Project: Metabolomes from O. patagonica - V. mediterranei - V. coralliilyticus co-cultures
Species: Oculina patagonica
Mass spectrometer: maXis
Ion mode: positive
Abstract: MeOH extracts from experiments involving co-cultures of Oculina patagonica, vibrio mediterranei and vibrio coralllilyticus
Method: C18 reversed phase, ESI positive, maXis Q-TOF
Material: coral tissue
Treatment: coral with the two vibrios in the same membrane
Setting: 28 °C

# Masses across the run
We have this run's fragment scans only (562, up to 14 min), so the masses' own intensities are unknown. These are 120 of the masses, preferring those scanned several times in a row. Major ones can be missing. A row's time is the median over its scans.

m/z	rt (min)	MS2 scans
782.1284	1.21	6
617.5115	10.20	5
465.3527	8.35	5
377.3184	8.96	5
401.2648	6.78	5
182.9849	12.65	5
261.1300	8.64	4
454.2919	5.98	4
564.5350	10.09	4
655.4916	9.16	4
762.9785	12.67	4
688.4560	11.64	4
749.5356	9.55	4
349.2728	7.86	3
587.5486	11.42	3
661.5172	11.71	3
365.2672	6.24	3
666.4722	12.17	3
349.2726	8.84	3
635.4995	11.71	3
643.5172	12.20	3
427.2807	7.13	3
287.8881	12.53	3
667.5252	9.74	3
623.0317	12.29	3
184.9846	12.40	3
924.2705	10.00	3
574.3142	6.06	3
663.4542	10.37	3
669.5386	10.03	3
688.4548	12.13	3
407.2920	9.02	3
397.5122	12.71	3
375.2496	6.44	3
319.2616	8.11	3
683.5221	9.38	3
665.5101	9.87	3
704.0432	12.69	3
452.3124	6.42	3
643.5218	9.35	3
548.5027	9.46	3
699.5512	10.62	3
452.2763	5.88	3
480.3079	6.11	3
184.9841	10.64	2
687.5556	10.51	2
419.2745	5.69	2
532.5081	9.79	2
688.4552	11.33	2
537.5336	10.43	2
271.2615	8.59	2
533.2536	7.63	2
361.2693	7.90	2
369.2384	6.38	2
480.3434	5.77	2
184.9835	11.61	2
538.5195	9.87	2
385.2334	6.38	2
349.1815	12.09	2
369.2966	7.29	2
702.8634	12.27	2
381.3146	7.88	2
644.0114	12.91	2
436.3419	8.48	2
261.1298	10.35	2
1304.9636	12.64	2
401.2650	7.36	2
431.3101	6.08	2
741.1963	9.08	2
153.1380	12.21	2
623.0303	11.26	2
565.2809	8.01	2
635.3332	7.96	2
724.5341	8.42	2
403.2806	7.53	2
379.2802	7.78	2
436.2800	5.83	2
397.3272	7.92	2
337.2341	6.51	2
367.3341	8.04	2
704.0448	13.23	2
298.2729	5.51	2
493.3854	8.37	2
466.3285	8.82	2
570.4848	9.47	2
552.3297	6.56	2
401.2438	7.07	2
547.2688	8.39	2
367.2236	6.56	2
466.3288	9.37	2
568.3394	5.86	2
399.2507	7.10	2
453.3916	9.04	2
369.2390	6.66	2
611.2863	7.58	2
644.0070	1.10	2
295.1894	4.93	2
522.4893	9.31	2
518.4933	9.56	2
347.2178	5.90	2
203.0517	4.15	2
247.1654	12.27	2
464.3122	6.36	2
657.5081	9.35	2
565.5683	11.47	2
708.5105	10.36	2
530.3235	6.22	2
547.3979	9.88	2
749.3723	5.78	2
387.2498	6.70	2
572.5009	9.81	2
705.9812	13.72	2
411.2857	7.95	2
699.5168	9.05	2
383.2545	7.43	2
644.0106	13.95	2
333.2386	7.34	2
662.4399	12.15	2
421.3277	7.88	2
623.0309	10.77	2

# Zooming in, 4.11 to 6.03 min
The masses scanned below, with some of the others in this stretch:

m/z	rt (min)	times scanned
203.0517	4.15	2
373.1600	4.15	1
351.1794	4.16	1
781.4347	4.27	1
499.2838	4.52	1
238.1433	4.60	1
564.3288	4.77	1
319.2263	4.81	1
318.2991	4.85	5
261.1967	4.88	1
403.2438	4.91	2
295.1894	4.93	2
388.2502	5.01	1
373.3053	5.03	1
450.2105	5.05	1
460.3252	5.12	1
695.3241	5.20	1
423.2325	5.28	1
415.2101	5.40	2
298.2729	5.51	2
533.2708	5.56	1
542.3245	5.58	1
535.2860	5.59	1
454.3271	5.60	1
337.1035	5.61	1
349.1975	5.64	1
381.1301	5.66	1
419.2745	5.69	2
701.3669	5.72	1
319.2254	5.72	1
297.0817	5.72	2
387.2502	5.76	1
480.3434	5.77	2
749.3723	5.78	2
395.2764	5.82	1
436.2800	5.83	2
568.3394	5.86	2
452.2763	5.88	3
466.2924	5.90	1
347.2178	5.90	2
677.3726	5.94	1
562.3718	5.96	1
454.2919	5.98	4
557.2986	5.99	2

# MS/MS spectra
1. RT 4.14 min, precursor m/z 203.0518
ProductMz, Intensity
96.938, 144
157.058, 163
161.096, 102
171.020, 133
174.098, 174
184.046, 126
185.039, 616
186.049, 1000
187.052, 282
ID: Composition C12H11OS+; not identified further. This scan alone may not settle the call.

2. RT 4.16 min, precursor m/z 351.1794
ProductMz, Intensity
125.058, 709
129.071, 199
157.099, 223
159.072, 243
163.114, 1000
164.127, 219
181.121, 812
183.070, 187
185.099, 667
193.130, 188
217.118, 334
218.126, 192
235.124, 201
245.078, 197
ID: Best ion formula, uncertain: C19H27O6+. This ion alone may not settle the call. Some main peaks are unassigned, so the spectrum may be mixed.

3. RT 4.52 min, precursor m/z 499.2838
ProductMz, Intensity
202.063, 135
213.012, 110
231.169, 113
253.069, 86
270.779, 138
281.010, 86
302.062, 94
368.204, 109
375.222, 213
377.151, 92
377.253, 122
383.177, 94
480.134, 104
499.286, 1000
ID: Best ion formula, uncertain: C24H44NaO9+. This ion alone may not settle the call.

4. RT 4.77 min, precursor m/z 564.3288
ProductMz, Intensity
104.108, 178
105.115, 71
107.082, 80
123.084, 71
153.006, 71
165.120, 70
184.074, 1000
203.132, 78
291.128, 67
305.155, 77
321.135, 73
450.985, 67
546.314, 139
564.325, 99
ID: Composition C27H51NO9P+; not identified further. Confidence 0.94. Likely class: Glycerophospholipids.
Peak formulas, by exact mass:
  m/z 104.108 C5H14NO+
  m/z 184.074 C5H15NO4P+
  m/z 305.155 C21H21O2+
  m/z 564.325 C27H51NO9P+ precursor

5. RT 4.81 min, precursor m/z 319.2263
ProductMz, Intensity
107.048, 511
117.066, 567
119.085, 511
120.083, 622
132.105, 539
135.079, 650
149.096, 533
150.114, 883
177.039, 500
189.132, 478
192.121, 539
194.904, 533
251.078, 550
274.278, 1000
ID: Ion C20H31O3+, likely [M+H]+ of C20H30O3; structure open. Some main peaks are unassigned, so the spectrum may be mixed.

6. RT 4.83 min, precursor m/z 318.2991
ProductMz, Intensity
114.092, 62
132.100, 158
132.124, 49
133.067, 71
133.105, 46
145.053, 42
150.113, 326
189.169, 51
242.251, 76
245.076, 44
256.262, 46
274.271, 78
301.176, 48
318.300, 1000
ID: Best ion formula, uncertain: C18H40NO3+.

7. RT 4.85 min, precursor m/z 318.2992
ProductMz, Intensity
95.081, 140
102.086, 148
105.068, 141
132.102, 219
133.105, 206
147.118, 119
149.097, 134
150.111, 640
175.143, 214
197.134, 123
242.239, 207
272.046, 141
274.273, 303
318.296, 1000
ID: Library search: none. Formula candidates: C18H40NO3+ 0.31. Low-mass fragments fit 150.111 C6H16NO3+.

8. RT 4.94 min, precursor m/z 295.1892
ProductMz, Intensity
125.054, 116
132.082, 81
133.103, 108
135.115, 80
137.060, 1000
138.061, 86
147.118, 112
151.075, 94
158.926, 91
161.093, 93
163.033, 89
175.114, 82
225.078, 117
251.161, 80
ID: Ion C17H27O4+, likely [M+H]+ of C17H26O4; structure open. Confidence 0.77.
Peak formulas, by exact mass:
  m/z 137.060 C8H9O2+
  m/z 151.075 C9H11O2+
Possible structures for C17H26O4 [M+H]+ (probability):
  10-(4-hydroxy-3-methoxyphenyl)decanoic acid, COc1cc(CCCCCCCCCC(=O)O)ccc1O: 0.15
  not listed: 0.85

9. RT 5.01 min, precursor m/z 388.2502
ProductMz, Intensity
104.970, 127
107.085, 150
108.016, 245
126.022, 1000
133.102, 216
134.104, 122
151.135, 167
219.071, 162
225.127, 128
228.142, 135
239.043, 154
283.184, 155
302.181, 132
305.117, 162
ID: A weak lead: FA 18:2 amide of taurine, C20H37NO4S, [M+H]+. Confidence 0.77.
Peak formulas, by exact mass:
  m/z 107.085 C8H11+
  m/z 126.022 C2H8NO3S+
  m/z 133.102 C10H13+
  m/z 228.142 C12H22NOS+
  m/z 302.181 C15H28NO3S+

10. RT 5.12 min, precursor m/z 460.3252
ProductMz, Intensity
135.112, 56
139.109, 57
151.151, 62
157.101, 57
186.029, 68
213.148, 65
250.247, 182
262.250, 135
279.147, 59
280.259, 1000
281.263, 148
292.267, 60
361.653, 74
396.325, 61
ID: Best ion formula, uncertain: C24H46NO7+. This scan alone may not settle the call.

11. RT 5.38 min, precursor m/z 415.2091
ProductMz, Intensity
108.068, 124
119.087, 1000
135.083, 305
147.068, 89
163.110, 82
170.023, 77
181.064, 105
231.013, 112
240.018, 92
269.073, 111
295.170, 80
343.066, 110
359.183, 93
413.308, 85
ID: Best ion formula, uncertain: C22H32NaO6+. Confidence 0.57.
Peak formulas, by exact mass:
  m/z 119.087 C9H11+
  m/z 163.110 C9H16NaO+

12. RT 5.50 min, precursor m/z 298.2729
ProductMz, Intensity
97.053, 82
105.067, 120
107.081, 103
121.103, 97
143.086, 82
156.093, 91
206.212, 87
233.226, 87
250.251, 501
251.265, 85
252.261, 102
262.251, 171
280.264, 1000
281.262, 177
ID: Composition C18H36NO2+; not identified further. Confidence 0.95.
Peak formulas, by exact mass:
  m/z 233.226 C17H29+
  m/z 262.251 C18H32N+
  m/z 280.264 C18H34NO+

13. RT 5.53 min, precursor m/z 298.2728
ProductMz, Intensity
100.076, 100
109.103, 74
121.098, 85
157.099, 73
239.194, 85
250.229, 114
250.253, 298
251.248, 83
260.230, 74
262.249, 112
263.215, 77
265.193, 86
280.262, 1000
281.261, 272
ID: Ion C18H36NO2+, likely [M+H]+ of C18H35NO2; structure open. Confidence 0.81.
Peak formulas, by exact mass:
  m/z 100.076 C5H10NO+
  m/z 250.253 C17H32N+
  m/z 280.262 C18H34NO+

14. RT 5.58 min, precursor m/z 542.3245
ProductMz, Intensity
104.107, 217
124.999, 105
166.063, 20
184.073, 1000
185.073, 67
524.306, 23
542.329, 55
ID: Level 3: LPC 20:5 | C28H48NO7P | [M+H]+.
Peak formulas, by exact mass:
  m/z 104.107 C5H14NO+
  m/z 124.999 C2H6O4P+
  m/z 184.073 C5H15NO4P+
  m/z 542.329 C28H49NO7P+ precursor

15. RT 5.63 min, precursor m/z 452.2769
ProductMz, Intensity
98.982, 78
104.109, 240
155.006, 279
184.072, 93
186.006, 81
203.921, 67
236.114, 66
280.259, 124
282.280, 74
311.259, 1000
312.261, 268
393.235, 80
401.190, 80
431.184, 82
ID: Composition C21H43NO7P+; not identified further. Confidence 0.99. Likely class: Glycerophospholipids.
Peak formulas, by exact mass:
  m/z 282.280 C18H36NO+
  m/z 311.259 C19H35O3+

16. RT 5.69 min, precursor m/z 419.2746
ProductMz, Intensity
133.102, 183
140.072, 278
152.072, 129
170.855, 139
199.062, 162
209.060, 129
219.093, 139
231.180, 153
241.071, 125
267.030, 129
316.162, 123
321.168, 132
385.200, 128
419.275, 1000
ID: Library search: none. No formula scored well. Low-mass fragments fit 152.072 C8H10NO2+, 133.102 C10H13+.

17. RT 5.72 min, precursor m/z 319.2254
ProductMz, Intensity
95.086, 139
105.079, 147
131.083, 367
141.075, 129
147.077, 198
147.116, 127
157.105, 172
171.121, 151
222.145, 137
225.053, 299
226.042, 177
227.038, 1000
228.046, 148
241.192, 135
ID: Best ion formula, uncertain: C20H31O3+. The call may need more than this one scan. Some main peaks are unassigned, so the spectrum may be mixed.

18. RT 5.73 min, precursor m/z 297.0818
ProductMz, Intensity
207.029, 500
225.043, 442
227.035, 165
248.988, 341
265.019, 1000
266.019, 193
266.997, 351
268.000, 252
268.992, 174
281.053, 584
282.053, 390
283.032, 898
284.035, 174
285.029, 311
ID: Reads as siloxane background ion. This scan alone may not settle the call. Confidence 0.93.

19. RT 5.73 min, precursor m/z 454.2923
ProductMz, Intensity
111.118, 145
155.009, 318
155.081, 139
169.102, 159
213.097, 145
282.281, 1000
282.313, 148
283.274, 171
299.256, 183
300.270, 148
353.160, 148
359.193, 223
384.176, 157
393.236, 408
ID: Best ion formula, uncertain: C21H45NO7P+. Some main peaks are unassigned, so the spectrum may be mixed.

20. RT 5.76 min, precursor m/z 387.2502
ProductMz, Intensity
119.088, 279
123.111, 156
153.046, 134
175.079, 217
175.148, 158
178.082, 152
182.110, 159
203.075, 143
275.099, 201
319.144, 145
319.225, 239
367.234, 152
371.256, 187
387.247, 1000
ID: Best ion formula, uncertain: C22H36NaO4+. This scan alone may not settle the call.

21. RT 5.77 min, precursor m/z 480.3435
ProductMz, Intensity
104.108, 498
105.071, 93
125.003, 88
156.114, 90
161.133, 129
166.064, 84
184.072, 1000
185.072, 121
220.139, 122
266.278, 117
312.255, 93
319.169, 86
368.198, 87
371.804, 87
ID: Best ion formula, uncertain: C24H51NO6P+.

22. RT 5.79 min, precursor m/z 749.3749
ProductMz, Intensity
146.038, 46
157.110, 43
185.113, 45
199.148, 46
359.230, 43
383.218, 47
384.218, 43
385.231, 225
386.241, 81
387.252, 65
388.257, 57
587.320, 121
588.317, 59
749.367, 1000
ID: Formula only (level 4): C42H46F2N8O3, [M+H]+.
Peak formulas, by exact mass:
  m/z 185.113 C11H15F2+
  m/z 386.241 C23H30F2N3+
  m/z 749.367 C42H47F2N8O3+ precursor

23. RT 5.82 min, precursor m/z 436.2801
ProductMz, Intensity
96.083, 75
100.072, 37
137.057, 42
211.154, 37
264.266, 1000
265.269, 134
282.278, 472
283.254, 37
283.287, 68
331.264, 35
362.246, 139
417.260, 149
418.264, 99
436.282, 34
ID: Best ion formula, uncertain: C21H43NO6P+. This scan alone may not settle the call.

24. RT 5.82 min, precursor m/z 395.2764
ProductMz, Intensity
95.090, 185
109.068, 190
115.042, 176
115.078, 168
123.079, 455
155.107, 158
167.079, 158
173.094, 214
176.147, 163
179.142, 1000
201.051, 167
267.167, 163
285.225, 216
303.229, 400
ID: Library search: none. No formula scored well.

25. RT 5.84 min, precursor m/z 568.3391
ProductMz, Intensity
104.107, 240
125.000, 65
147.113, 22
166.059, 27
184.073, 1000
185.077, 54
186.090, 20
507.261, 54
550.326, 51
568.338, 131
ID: LPC 22:6, C30H50NO7P, [M+H]+; lysophosphatidylcholine by its class-specific fragments.
Peak formulas, by exact mass:
  m/z 104.107 C5H14NO+
  m/z 125.000 C2H6O4P+
  m/z 184.073 C5H15NO4P+
  m/z 550.326 C30H49NO6P+
  m/z 568.338 C30H51NO7P+ precursor

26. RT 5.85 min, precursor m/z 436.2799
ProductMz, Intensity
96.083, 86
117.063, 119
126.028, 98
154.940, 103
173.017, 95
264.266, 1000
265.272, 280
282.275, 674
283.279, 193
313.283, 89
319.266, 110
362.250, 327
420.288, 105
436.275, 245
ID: Best ion formula, uncertain: C21H43NO6P+.

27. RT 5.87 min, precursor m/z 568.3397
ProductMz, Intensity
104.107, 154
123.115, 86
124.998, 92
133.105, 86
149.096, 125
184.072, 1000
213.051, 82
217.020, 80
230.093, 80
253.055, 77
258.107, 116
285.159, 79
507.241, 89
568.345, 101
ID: [M+H]+ of LPC 22:6, C30H50NO7P (rule-based lipid annotation). The chain is known only by its carbons and double bonds.
Peak formulas, by exact mass:
  m/z 104.107 C5H14NO+
  m/z 149.096 C10H13O+
  m/z 184.072 C5H15NO4P+
  m/z 213.051 C6H14O6P+
  m/z 230.093 C10H17NO3P+
  m/z 568.345 C30H51NO7P+ precursor

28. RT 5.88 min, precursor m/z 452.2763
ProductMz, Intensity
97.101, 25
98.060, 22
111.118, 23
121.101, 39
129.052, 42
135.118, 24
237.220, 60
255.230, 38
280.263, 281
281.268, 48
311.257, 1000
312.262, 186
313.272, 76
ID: Fragments are those of a lysophosphatidylethanolamine. Mass fits LPE 16:1, C21H42NO7P, as [M+H]+.
Peak formulas, by exact mass:
  m/z 237.220 C16H29O+
  m/z 280.263 C18H34NO+
  m/z 311.257 C19H35O3+
  m/z 313.272 C19H37O3+

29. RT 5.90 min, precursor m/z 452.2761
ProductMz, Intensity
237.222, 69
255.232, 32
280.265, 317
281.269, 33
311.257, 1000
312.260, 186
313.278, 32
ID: Level 3: LPE 16:1 | C21H42NO7P | [M+H]+.
Peak formulas, by exact mass:
  m/z 237.222 C16H29O+
  m/z 280.265 C18H34NO+
  m/z 311.257 C19H35O3+

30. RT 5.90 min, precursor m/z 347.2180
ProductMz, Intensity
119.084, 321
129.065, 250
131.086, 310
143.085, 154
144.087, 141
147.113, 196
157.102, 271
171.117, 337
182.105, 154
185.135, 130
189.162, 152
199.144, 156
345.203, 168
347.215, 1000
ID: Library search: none. No formula scored well. Low-mass fragments fit 171.117 C13H15+, 157.102 C12H13+, 131.086 C10H11+.

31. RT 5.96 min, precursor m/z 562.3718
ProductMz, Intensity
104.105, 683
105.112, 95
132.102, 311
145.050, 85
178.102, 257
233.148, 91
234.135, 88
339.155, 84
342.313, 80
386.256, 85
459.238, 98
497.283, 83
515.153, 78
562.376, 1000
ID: Composition C32H52NO7+; not identified further. This scan alone may not settle the call.

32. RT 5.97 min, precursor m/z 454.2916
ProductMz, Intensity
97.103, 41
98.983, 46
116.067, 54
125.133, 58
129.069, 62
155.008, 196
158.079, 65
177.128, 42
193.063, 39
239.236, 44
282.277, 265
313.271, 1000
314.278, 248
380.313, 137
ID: Fragments are those of a lysophosphatidylethanolamine. Mass fits LPE 16:0, C21H44NO7P, as [M+H]+.
Peak formulas, by exact mass:
  m/z 98.983 H4O4P+
  m/z 125.133 C9H17+
  m/z 129.069 C10H9+
  m/z 177.128 C12H17O+
  m/z 239.236 C16H31O+

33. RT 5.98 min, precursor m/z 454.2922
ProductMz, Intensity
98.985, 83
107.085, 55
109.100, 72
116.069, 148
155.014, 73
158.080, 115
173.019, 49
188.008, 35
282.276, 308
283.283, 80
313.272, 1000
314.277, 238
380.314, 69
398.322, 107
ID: [M+H]+ of LPE 16:0, C21H44NO7P (rule-based lipid annotation).
Peak formulas, by exact mass:
  m/z 98.985 H4O4P+
  m/z 107.085 C8H11+
  m/z 109.100 C8H13+
  m/z 313.272 C19H37O3+

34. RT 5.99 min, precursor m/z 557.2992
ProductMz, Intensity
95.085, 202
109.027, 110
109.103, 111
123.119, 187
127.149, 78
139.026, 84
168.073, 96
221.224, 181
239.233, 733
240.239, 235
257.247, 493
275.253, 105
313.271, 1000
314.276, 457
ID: Best ion formula, uncertain: C25H49O11S+. This scan alone may not settle the call.

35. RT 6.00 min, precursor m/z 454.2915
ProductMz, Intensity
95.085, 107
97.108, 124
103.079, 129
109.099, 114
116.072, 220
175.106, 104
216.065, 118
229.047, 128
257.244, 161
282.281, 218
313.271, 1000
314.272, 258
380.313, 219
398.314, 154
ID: Lipid: LPE 16:0 (C21H44NO7P, [M+H]+).
Peak formulas, by exact mass:
  m/z 95.085 C7H11+
  m/z 116.072 C5H10NO2+
  m/z 229.047 C6H14O7P+
  m/z 282.281 C18H36NO+

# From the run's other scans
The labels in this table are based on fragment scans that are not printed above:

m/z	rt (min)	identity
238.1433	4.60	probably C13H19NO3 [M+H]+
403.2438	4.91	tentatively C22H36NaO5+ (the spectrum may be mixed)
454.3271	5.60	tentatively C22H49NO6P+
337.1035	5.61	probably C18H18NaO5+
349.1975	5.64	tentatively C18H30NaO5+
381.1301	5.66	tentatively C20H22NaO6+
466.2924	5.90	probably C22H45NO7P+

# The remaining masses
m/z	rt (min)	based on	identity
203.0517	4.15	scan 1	probably C12H11OS+
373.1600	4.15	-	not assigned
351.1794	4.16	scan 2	tentatively C19H27O6+ (the spectrum may be mixed)
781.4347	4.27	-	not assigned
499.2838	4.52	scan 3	tentatively C24H44NaO9+
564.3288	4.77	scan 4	C27H51NO9P+
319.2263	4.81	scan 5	probably C20H30O3 [M+H]+ (the spectrum may be mixed)
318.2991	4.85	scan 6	tentatively C18H40NO3+
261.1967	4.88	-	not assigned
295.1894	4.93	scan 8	probably C17H26O4 [M+H]+
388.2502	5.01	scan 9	tentatively FA 18:2 amide of taurine, C20H37NO4S [M+H]+
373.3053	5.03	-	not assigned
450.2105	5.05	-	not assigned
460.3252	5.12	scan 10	tentatively C24H46NO7+
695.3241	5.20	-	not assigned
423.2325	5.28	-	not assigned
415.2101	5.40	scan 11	tentatively C22H32NaO6+
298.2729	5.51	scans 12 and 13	probably C18H35NO2 [M+H]+
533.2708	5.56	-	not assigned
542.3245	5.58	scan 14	LPC 20:5, C28H48NO7P [M+H]+
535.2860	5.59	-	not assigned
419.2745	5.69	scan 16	not assigned
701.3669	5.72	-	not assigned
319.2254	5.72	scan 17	tentatively C20H31O3+ (the spectrum may be mixed)
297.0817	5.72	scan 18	probably a siloxane background ion
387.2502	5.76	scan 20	tentatively C22H36NaO4+
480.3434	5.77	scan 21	tentatively C24H51NO6P+
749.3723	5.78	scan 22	probably C42H46F2N8O3 [M+H]+
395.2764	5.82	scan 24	not assigned
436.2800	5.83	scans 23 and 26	tentatively C21H43NO6P+
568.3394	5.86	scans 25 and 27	LPC 22:6, C30H50NO7P [M+H]+
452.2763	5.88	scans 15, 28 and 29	LPE 16:1, C21H42NO7P [M+H]+
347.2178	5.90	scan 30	not assigned
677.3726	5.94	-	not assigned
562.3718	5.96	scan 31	probably C32H52NO7+
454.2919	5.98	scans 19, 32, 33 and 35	LPE 16:0, C21H44NO7P [M+H]+
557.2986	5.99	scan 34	tentatively C25H49O11S+